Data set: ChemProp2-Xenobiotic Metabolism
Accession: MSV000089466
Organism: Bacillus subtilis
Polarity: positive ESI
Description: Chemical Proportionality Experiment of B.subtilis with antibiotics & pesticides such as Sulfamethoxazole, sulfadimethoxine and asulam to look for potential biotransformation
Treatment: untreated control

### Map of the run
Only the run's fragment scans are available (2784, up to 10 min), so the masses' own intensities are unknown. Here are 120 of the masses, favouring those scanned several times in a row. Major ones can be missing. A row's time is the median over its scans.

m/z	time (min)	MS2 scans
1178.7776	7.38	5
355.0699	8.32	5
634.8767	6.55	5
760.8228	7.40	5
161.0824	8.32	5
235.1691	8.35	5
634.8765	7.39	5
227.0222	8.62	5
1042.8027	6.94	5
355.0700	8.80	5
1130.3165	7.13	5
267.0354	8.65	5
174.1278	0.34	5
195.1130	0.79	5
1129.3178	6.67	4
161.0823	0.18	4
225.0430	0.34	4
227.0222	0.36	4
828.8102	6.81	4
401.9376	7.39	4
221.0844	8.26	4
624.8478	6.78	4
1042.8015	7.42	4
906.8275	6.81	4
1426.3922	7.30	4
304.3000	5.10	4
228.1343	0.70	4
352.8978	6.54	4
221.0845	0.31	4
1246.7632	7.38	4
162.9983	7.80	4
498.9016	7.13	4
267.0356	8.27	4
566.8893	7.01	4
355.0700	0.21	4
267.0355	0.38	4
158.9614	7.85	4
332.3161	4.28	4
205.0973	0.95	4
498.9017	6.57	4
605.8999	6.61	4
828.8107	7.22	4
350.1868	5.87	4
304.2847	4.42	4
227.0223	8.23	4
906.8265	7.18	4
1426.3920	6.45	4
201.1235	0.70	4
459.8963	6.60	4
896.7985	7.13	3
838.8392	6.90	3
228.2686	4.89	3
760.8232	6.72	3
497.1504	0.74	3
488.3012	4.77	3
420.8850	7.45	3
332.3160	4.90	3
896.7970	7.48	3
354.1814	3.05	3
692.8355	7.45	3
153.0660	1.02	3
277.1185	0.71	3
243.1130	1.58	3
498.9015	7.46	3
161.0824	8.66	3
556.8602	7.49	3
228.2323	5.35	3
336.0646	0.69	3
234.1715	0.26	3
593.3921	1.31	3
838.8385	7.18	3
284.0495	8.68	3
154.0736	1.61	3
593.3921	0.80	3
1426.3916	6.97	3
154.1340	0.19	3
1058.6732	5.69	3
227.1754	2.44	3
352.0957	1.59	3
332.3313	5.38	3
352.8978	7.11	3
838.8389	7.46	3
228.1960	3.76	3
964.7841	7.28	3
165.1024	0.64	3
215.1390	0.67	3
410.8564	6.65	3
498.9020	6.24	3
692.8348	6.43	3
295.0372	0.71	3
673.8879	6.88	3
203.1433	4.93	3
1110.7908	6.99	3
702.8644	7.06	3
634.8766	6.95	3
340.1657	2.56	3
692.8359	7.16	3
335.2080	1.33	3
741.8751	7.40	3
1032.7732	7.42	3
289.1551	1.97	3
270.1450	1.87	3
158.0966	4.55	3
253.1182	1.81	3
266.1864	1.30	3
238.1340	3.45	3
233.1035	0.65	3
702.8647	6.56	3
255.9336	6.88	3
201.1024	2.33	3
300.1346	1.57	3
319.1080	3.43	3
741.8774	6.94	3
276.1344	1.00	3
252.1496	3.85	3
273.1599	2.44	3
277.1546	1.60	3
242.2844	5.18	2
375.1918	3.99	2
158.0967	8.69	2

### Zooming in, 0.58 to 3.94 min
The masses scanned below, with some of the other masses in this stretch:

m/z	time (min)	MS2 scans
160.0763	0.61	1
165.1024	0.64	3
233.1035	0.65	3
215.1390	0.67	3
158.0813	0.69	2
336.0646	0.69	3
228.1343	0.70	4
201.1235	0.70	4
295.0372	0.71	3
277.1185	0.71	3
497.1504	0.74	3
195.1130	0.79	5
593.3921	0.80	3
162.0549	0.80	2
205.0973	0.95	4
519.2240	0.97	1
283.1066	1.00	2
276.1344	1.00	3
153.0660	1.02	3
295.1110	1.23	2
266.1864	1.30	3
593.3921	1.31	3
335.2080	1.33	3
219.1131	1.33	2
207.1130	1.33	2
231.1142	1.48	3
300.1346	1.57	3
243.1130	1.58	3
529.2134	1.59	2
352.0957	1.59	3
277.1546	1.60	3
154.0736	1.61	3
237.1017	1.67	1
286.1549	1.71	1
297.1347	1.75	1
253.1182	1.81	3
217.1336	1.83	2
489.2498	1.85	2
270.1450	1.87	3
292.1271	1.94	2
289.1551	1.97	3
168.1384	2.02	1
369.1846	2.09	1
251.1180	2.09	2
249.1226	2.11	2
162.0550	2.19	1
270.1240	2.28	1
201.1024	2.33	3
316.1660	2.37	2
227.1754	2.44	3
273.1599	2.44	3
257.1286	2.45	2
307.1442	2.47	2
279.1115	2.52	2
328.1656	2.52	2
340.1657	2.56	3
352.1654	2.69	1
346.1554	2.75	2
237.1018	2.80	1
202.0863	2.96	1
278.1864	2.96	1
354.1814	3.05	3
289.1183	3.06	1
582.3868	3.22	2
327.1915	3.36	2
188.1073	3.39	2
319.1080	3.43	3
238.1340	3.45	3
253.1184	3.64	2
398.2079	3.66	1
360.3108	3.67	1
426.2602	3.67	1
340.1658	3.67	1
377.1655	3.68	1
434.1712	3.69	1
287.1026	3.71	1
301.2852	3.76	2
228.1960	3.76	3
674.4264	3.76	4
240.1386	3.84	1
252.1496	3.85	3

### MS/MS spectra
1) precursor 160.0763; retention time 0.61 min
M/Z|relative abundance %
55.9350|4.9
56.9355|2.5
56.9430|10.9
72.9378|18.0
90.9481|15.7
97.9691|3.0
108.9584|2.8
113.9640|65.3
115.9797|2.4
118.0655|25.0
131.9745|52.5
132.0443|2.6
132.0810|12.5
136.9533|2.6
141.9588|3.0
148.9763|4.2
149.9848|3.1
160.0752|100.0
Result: Composition C10H10NO+; not identified further. A better scan would help confirm this. Some main peaks are unassigned, so the spectrum may be mixed.

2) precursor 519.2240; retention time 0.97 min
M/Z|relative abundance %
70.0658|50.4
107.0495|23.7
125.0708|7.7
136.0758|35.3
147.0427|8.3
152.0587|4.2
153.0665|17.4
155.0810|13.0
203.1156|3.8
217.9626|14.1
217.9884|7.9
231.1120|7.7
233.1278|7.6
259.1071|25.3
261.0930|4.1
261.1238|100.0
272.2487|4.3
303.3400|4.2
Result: C28H31N4O6+; most likely C28H30N4O6 as [M+H]+. No structure assigned.
Fragment ions:
70.0658 C4H8N+
107.0495 C7H7O+
125.0708 C6H9N2O+
136.0758 C8H10NO+
153.0665 C7H9N2O2+
155.0810 C7H11N2O2+
261.1238 C14H17N2O3+

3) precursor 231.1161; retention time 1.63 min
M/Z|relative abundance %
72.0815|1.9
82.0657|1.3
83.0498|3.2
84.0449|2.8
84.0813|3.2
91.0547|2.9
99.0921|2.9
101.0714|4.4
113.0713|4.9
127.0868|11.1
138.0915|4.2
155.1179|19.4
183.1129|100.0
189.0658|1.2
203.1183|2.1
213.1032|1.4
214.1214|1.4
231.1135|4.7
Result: Composition C10H19N2O2S+; not identified further.
Fragment ions:
101.0714 C4H9N2O+
113.0713 C5H9N2O+
127.0868 C6H11N2O+
138.0915 C8H12NO+ loss of C2H7NOS
155.1179 C8H15N2O+ loss of C2H4OS
183.1129 C9H15N2O2+ loss of CH4S

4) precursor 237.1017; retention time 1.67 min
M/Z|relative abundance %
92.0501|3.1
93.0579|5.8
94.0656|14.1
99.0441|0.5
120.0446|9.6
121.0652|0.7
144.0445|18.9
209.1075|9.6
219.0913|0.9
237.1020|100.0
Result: C15H13N2O+; most likely C15H12N2O as [M+H]+. No structure assigned.
Chance of each structure for C15H12N2O [M+H]+:
1-(1H-indol-3-yl)-2-pyridin-3-ylethanone, O=C(Cc1cccnc1)c1c[nH]c2ccccc12 (14%)
1-(1H-indol-2-yl)-2-pyridin-3-ylethanone, O=C(Cc1cccnc1)c1cc2ccccc2[nH]1 (4%)
none of these (82%)
Fragment ions:
92.0501 C6H6N+
93.0579 C6H7N+•
94.0656 C6H8N+
120.0446 C7H6NO+
144.0445 C9H6NO+ loss of C6H7N
209.1075 C14H13N2+ loss of CO
219.0913 C15H11N2+ loss of H2O
237.1020 C15H13N2O+ precursor

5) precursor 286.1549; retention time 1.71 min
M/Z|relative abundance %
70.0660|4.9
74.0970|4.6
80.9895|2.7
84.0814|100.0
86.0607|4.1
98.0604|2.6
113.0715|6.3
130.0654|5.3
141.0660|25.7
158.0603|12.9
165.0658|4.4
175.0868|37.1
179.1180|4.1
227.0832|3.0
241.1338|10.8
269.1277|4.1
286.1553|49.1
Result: C16H20N3O2+; most likely C16H19N3O2 as [M+H]+. No structure assigned.
Chance of each structure for C16H19N3O2 [M+H]+:
NC1(C(=O)NCc2cc(=O)[nH]c3ccccc23)CCCC1 (11%)
N-[(2-oxo-1H-quinolin-4-yl)methyl]piperidine-2-carboxamide, O=C(NCc1cc(=O)[nH]c2ccccc12)C1CCCCN1 (5%)
none of these (84%)
Fragment ions:
70.0660 C4H8N+
74.0970 C4H12N+
84.0814 C5H10N+
86.0607 C4H8NO+
113.0715 C5H9N2O+
130.0654 C9H8N+
141.0660 C6H9N2O2+
158.0603 C10H8NO+
165.0658 C8H9N2O2+
175.0868 C10H11N2O+
179.1180 C10H15N2O+
241.1338 C15H17N2O+ loss of CH3NO
286.1553 C16H20N3O2+ precursor

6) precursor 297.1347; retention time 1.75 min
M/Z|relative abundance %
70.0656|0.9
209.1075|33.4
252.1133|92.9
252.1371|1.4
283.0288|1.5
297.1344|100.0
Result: Ion formula probably C16H17N4O2+.
Fragment ions:
209.1075 C14H13N2+ loss of C2H4N2O2
252.1133 C15H14N3O+ loss of CH3NO
297.1344 C16H17N4O2+ precursor

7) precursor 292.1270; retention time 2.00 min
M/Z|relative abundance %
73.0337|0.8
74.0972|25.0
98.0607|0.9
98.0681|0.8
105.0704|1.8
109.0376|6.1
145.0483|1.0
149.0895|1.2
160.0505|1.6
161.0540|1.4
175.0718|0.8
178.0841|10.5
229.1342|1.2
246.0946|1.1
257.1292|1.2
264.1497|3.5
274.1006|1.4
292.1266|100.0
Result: Composition C12H19N3NaO4+; not identified further. Another ion of the same compound would help confirm this.
Fragment ions:
74.0972 C4H12N+
105.0704 C8H9+
109.0376 C3H6N2NaO+
160.0505 C8H6N3O+
161.0540 C3H10N2NaO4+
178.0841 C8H13NNaO2+
292.1266 C12H19N3NaO4+ precursor

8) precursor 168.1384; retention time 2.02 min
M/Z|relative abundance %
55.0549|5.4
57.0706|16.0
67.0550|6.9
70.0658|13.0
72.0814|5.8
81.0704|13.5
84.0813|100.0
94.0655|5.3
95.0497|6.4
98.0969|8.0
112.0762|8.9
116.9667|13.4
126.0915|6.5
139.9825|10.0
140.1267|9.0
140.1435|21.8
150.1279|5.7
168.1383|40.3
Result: Composition C10H18NO+; not identified further.
Fragment ions:
55.0549 C4H7+
57.0706 C4H9+
67.0550 C5H7+
70.0658 C4H8N+ loss of C6H10O
72.0814 C4H10N+ loss of C6H8O
81.0704 C6H9+ loss of C4H9NO
84.0813 C5H10N+ loss of C5H8O
94.0655 C6H8N+ loss of C4H10O
95.0497 C6H7O+ loss of C4H11N
98.0969 C6H12N+ loss of C4H6O
112.0762 C6H10NO+ loss of C4H8
126.0915 C7H12NO+ loss of C3H6
140.1435 C9H18N+ loss of CO
150.1279 C10H16N+ loss of H2O
168.1383 C10H18NO+ precursor

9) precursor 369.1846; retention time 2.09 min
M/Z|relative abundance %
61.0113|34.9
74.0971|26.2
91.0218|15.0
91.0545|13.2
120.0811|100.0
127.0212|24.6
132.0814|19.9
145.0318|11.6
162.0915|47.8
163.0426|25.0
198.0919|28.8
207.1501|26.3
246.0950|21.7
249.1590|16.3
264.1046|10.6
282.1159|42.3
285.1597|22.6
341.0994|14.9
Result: C18H29N2O4S+; most likely C18H28N2O4S as [M+H]+. No structure assigned.
Fragment ions:
61.0113 C2H5S+
74.0971 C4H12N+
91.0218 C3H7OS+
91.0545 C7H7+
120.0811 C8H10N+
127.0212 C6H7OS+
132.0814 C9H10N+
145.0318 C6H9O2S+
162.0915 C10H12NO+
163.0426 C6H11O3S+
198.0919 C13H12NO+
207.1501 C12H19N2O+
282.1159 C14H20NO3S+ loss of C4H9NO
285.1597 C17H21N2O2+

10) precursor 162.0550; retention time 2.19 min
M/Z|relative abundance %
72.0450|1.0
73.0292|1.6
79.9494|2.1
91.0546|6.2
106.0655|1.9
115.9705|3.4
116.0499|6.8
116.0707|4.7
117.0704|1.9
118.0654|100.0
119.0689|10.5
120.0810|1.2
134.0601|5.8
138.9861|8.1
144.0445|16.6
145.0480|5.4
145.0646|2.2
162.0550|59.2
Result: C9H8NO2+; most likely C9H7NO2 as [M+H]+. No structure assigned.
Fragment ions:
91.0546 C7H7+ loss of C2HNO2
116.0499 C8H6N+ loss of CH2O2
118.0654 C8H8N+ loss of CO2
134.0601 C8H8NO+ loss of CO
144.0445 C9H6NO+ loss of H2O
162.0550 C9H8NO2+ precursor

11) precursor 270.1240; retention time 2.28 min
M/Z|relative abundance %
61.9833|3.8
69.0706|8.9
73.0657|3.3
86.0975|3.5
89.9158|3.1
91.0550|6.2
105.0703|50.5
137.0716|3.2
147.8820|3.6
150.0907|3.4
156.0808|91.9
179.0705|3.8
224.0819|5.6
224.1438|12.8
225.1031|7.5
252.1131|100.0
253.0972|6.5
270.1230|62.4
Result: Composition C15H16N3O2+; not identified further.
Fragment ions:
69.0706 C5H9+
91.0550 C7H7+
105.0703 C8H9+
156.0808 C11H10N+
224.0819 C13H10N3O+ loss of C2H6O
225.1031 C14H13N2O+ loss of CH3NO
252.1131 C15H14N3O+ loss of H2O
253.0972 C15H13N2O2+ loss of NH3
270.1230 C15H16N3O2+ precursor

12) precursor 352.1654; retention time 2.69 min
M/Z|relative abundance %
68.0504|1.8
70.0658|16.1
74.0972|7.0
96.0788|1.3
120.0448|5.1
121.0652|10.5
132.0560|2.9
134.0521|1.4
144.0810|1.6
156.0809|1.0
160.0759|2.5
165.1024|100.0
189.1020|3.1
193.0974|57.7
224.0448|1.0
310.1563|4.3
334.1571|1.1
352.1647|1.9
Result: Ion formula probably C20H22N3O3+. Another ion of the same compound would help confirm this.
Fragment ions:
70.0658 C4H8N+
74.0972 C4H12N+
120.0448 C7H6NO+
121.0652 C8H9O+
165.1024 C9H13N2O+
193.0974 C10H13N2O2+
310.1563 C18H20N3O2+ loss of C2H2O
352.1647 C20H22N3O3+ precursor

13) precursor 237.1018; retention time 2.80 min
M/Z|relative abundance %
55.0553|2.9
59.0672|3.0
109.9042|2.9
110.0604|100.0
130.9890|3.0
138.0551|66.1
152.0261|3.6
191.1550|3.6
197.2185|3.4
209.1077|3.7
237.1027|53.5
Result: By mass alone: 110.0604 C6H8NO+. Ranked ion formulas (unconfirmed): C7H17N4O3S+, score 0.49. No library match.

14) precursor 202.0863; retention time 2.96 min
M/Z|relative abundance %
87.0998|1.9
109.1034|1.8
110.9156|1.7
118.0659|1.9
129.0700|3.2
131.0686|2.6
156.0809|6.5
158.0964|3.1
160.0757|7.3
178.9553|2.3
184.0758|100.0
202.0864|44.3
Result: C12H12NO2+ fits the precursor's mass; [M+H]+ of C12H11NO2. Structure not assigned.
Fragment ions:
156.0809 C11H10N+ loss of CH2O2
160.0757 C10H10NO+ loss of C2H2O
184.0758 C12H10NO+ loss of H2O
202.0864 C12H12NO2+ precursor

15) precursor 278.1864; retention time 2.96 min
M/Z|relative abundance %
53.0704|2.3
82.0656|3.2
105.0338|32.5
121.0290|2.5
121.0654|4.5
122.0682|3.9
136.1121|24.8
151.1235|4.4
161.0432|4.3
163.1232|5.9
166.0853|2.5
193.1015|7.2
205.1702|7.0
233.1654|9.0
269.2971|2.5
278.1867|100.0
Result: Neutral losses: CH3NO to 233.1654. Ranked ion formulas (unconfirmed): C15H24N3O2+, score 0.82. The first would be C15H23N3O2 as [M+H]+. Assuming C15H24N3O2+: peaks explained: 233.1654 C14H21N2O+, 205.1702 C13H21N2+, 163.1232 C10H15N2+, 151.1235 C9H15N2+, 136.1121 C9H14N+, 121.0654 C8H9O+, 121.0290 C7H5O2+, 105.0338 C7H5O+, 82.0656 C5H8N+. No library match.

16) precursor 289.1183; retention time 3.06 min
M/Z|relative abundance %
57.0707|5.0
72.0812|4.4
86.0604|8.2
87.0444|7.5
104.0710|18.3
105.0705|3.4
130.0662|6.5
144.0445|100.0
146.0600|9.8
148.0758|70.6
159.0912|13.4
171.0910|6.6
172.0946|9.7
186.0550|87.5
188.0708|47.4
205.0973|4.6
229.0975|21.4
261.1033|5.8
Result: C15H17N2O4+; most likely C15H16N2O4 as [M+H]+. No structure assigned.
Fragment ions:
57.0707 C4H9+
72.0812 C4H10N+
86.0604 C4H8NO+
87.0444 C4H7O2+
104.0710 C4H10NO2+
130.0662 C9H8N+
144.0445 C9H6NO+
146.0600 C9H8NO+
148.0758 C9H10NO+
159.0912 C10H11N2+
186.0550 C11H8NO2+
188.0708 C11H10NO2+
205.0973 C11H13N2O2+ loss of C4H4O2
229.0975 C13H13N2O2+ loss of C2H4O2

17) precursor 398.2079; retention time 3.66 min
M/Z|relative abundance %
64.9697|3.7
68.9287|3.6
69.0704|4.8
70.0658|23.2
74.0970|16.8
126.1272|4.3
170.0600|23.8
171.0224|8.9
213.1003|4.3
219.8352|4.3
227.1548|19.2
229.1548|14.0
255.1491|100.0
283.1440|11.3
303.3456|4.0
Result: Ranked ion formulas (unconfirmed): C22H28N3O4+, score 0.88. The first would be C22H27N3O4 as [M+H]+. Assuming C22H28N3O4+: fragment formulas: 283.1440 C17H19N2O2+, 255.1491 C16H19N2O+, 229.1548 C11H21N2O3+, 227.1548 C15H19N2+, 170.0600 C11H8NO+, 126.1272 C8H16N+, 74.0970 C4H12N+, 70.0658 C4H8N+, 69.0704 C5H9+. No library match.

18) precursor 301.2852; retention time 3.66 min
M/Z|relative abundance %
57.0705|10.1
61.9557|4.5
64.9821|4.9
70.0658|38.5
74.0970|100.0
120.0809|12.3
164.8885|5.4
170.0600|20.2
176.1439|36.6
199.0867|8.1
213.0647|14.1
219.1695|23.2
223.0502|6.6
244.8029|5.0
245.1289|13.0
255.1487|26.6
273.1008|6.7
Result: Ion formula probably C17H37N2O2+. A better scan would help confirm this.
Fragment ions:
57.0705 C4H9+
70.0658 C4H8N+
74.0970 C4H12N+
120.0809 C8H10N+

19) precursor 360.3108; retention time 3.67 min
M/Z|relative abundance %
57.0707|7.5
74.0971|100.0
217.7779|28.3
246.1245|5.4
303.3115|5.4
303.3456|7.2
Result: Ion formula probably C20H42NO4+.
Fragment ions:
57.0707 C4H9+
74.0971 C4H12N+

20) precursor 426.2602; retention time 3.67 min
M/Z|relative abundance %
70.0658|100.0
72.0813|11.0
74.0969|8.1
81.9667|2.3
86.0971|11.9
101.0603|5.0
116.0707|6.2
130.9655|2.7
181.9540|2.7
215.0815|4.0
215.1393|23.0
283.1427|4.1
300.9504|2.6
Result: By mass alone: 116.0707 C5H10NO2+, 101.0603 C5H9O2+, 74.0969 C4H12N+, 72.0813 C4H10N+. No formula scored well. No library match.

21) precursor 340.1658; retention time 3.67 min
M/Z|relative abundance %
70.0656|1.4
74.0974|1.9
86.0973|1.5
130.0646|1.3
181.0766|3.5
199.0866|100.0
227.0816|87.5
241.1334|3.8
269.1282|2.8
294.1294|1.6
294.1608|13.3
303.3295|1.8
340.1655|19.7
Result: [M+H]+ of C19H21N3O3; a weak lead is Cc1nc(C(=O)NC(CC(C)C)C(=O)O)cc2c1[nH]c1ccccc12 or something close to it.
Fragment ions:
199.0866 C12H11N2O+
227.0816 C13H11N2O2+
294.1608 C18H20N3O+ loss of CH2O2
340.1655 C19H22N3O3+ precursor

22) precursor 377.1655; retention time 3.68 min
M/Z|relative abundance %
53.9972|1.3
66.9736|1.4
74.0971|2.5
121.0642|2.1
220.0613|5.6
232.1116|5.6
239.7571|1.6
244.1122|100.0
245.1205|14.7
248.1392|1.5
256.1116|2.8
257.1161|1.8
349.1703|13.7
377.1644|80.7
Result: Neutral losses: CO to 349.1703. Ranked ion formulas (unconfirmed): C26H21N2O+, score 0.22. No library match.

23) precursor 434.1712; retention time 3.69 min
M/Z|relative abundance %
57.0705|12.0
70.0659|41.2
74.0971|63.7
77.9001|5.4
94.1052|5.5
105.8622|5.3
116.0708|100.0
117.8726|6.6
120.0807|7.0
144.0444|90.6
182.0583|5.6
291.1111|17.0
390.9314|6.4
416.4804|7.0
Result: Ranked ion formulas (unconfirmed): C24H24N3O5+, score 0.76. The first would be C24H23N3O5 as [M+H]+. Assuming C24H24N3O5+: assigned product ions: 144.0444 C9H6NO+, 120.0807 C8H10N+, 116.0708 C5H10NO2+, 74.0971 C4H12N+, 70.0659 C4H8N+, 57.0705 C4H9+. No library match.

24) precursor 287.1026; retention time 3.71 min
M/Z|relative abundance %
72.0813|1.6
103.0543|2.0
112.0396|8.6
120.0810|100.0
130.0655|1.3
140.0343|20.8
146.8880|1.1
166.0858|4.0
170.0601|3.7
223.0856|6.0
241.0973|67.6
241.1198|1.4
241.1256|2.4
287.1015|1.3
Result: Tentatively O=C(NC(Cc1ccccc1)C(=O)O)c1ncccc1O (C15H14N2O4, [M+H]+).
Chance of each structure for C15H14N2O4 [M+H]+:
O=C(NC(Cc1ccccc1)C(=O)O)c1ncccc1O (69%)
none of these (31%)
Fragment ions:
112.0396 C5H6NO2+
120.0810 C8H10N+
140.0343 C6H6NO3+
241.0973 C14H13N2O2+ loss of CH2O2
287.1015 C15H15N2O4+ precursor

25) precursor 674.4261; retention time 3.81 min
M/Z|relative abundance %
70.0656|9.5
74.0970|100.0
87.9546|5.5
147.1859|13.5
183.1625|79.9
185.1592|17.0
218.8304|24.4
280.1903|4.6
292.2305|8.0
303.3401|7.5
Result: By mass alone: 74.0970 C4H12N+, 70.0656 C4H8N+. Ranked ion formulas (unconfirmed): C38H60NO9+, score 0.33. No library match.

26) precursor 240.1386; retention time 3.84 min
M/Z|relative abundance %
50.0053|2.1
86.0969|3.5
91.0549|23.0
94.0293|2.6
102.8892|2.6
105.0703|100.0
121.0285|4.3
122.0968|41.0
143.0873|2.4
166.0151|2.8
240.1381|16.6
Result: Composition C16H18NO+; not identified further.
Fragment ions:
91.0549 C7H7+
105.0703 C8H9+
122.0968 C8H12N+
240.1381 C16H18NO+ precursor

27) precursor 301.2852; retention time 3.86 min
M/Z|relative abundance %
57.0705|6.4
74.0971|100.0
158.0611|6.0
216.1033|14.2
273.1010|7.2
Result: Ion formula probably C17H37N2O2+. A better scan would help confirm this.
Fragment ions:
57.0705 C4H9+
74.0971 C4H12N+

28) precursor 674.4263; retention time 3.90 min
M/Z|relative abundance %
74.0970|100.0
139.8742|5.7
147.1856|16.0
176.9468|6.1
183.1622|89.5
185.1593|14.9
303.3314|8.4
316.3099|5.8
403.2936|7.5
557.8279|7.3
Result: By mass alone: 74.0970 C4H12N+. Ranked ion formulas (unconfirmed): C38H60NO9+, score 0.23. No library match.

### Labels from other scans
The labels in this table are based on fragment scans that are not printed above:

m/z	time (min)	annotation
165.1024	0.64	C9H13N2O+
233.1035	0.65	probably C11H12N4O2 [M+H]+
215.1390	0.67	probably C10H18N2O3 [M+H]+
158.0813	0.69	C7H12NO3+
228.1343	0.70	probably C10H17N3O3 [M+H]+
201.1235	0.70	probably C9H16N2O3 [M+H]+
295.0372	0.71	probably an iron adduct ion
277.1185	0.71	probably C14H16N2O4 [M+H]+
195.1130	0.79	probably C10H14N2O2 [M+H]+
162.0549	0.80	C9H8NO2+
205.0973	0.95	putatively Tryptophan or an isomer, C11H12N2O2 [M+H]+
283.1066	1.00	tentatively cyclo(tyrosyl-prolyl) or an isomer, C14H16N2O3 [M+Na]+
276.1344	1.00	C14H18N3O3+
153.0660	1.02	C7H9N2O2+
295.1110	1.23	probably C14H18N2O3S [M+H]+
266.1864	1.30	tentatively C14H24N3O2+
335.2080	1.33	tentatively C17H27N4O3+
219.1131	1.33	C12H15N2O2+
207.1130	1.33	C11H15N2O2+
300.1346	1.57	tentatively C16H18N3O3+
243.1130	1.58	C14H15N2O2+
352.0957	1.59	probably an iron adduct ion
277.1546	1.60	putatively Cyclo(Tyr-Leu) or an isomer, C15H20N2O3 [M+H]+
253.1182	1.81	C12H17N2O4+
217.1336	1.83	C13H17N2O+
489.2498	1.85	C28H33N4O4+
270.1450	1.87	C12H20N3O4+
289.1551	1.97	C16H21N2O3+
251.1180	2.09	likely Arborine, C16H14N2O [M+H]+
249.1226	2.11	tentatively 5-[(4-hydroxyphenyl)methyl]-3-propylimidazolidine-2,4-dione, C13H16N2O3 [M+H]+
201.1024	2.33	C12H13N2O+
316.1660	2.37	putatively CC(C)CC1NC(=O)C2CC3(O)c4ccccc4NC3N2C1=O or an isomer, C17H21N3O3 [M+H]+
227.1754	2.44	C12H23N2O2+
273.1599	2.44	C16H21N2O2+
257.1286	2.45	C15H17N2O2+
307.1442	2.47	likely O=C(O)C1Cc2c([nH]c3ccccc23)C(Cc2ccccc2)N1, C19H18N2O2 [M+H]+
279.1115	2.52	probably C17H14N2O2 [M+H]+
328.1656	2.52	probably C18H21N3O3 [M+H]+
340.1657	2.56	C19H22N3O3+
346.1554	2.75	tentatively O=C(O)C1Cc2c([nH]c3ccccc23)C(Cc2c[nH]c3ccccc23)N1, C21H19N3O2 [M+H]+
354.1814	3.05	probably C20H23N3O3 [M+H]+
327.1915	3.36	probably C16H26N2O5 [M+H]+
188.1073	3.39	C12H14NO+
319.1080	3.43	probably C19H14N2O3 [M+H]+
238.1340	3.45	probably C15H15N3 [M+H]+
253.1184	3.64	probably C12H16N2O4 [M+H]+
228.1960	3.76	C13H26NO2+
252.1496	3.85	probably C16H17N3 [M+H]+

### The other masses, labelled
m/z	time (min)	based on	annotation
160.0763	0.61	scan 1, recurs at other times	probably C10H10NO+ (the spectrum may be mixed) (perhaps background, or a peak's tail)
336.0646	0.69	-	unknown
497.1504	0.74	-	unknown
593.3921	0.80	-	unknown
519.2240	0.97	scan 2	probably C28H30N4O6 [M+H]+
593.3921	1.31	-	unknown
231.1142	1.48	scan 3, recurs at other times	C10H19N2O2S+ (perhaps background, or a peak's tail)
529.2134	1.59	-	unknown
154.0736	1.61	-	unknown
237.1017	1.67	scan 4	probably C15H12N2O [M+H]+
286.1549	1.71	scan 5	probably C16H19N3O2 [M+H]+
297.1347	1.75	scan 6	tentatively C16H17N4O2+
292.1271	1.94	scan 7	probably C12H19N3NaO4+
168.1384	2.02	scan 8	C10H18NO+
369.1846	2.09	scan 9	probably C18H28N2O4S [M+H]+
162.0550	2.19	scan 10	probably C9H7NO2 [M+H]+
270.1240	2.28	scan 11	C15H16N3O2+
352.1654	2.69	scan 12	tentatively C20H22N3O3+
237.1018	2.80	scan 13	unknown
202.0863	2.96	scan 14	probably C12H11NO2 [M+H]+
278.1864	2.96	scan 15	unknown
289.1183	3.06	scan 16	probably C15H16N2O4 [M+H]+
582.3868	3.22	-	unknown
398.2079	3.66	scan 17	unknown
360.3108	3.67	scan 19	tentatively C20H42NO4+
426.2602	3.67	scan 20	unknown
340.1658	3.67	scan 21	tentatively Cc1nc(C(=O)NC(CC(C)C)C(=O)O)cc2c1[nH]c1ccccc12 or an isomer, C19H21N3O3 [M+H]+
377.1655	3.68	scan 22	unknown
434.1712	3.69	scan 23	unknown
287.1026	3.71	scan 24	tentatively O=C(NC(Cc1ccccc1)C(=O)O)c1ncccc1O, C15H14N2O4 [M+H]+
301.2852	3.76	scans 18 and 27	tentatively C17H37N2O2+
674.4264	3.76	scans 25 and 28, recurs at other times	unknown (perhaps background, or a peak's tail)
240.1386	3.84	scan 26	C16H18NO+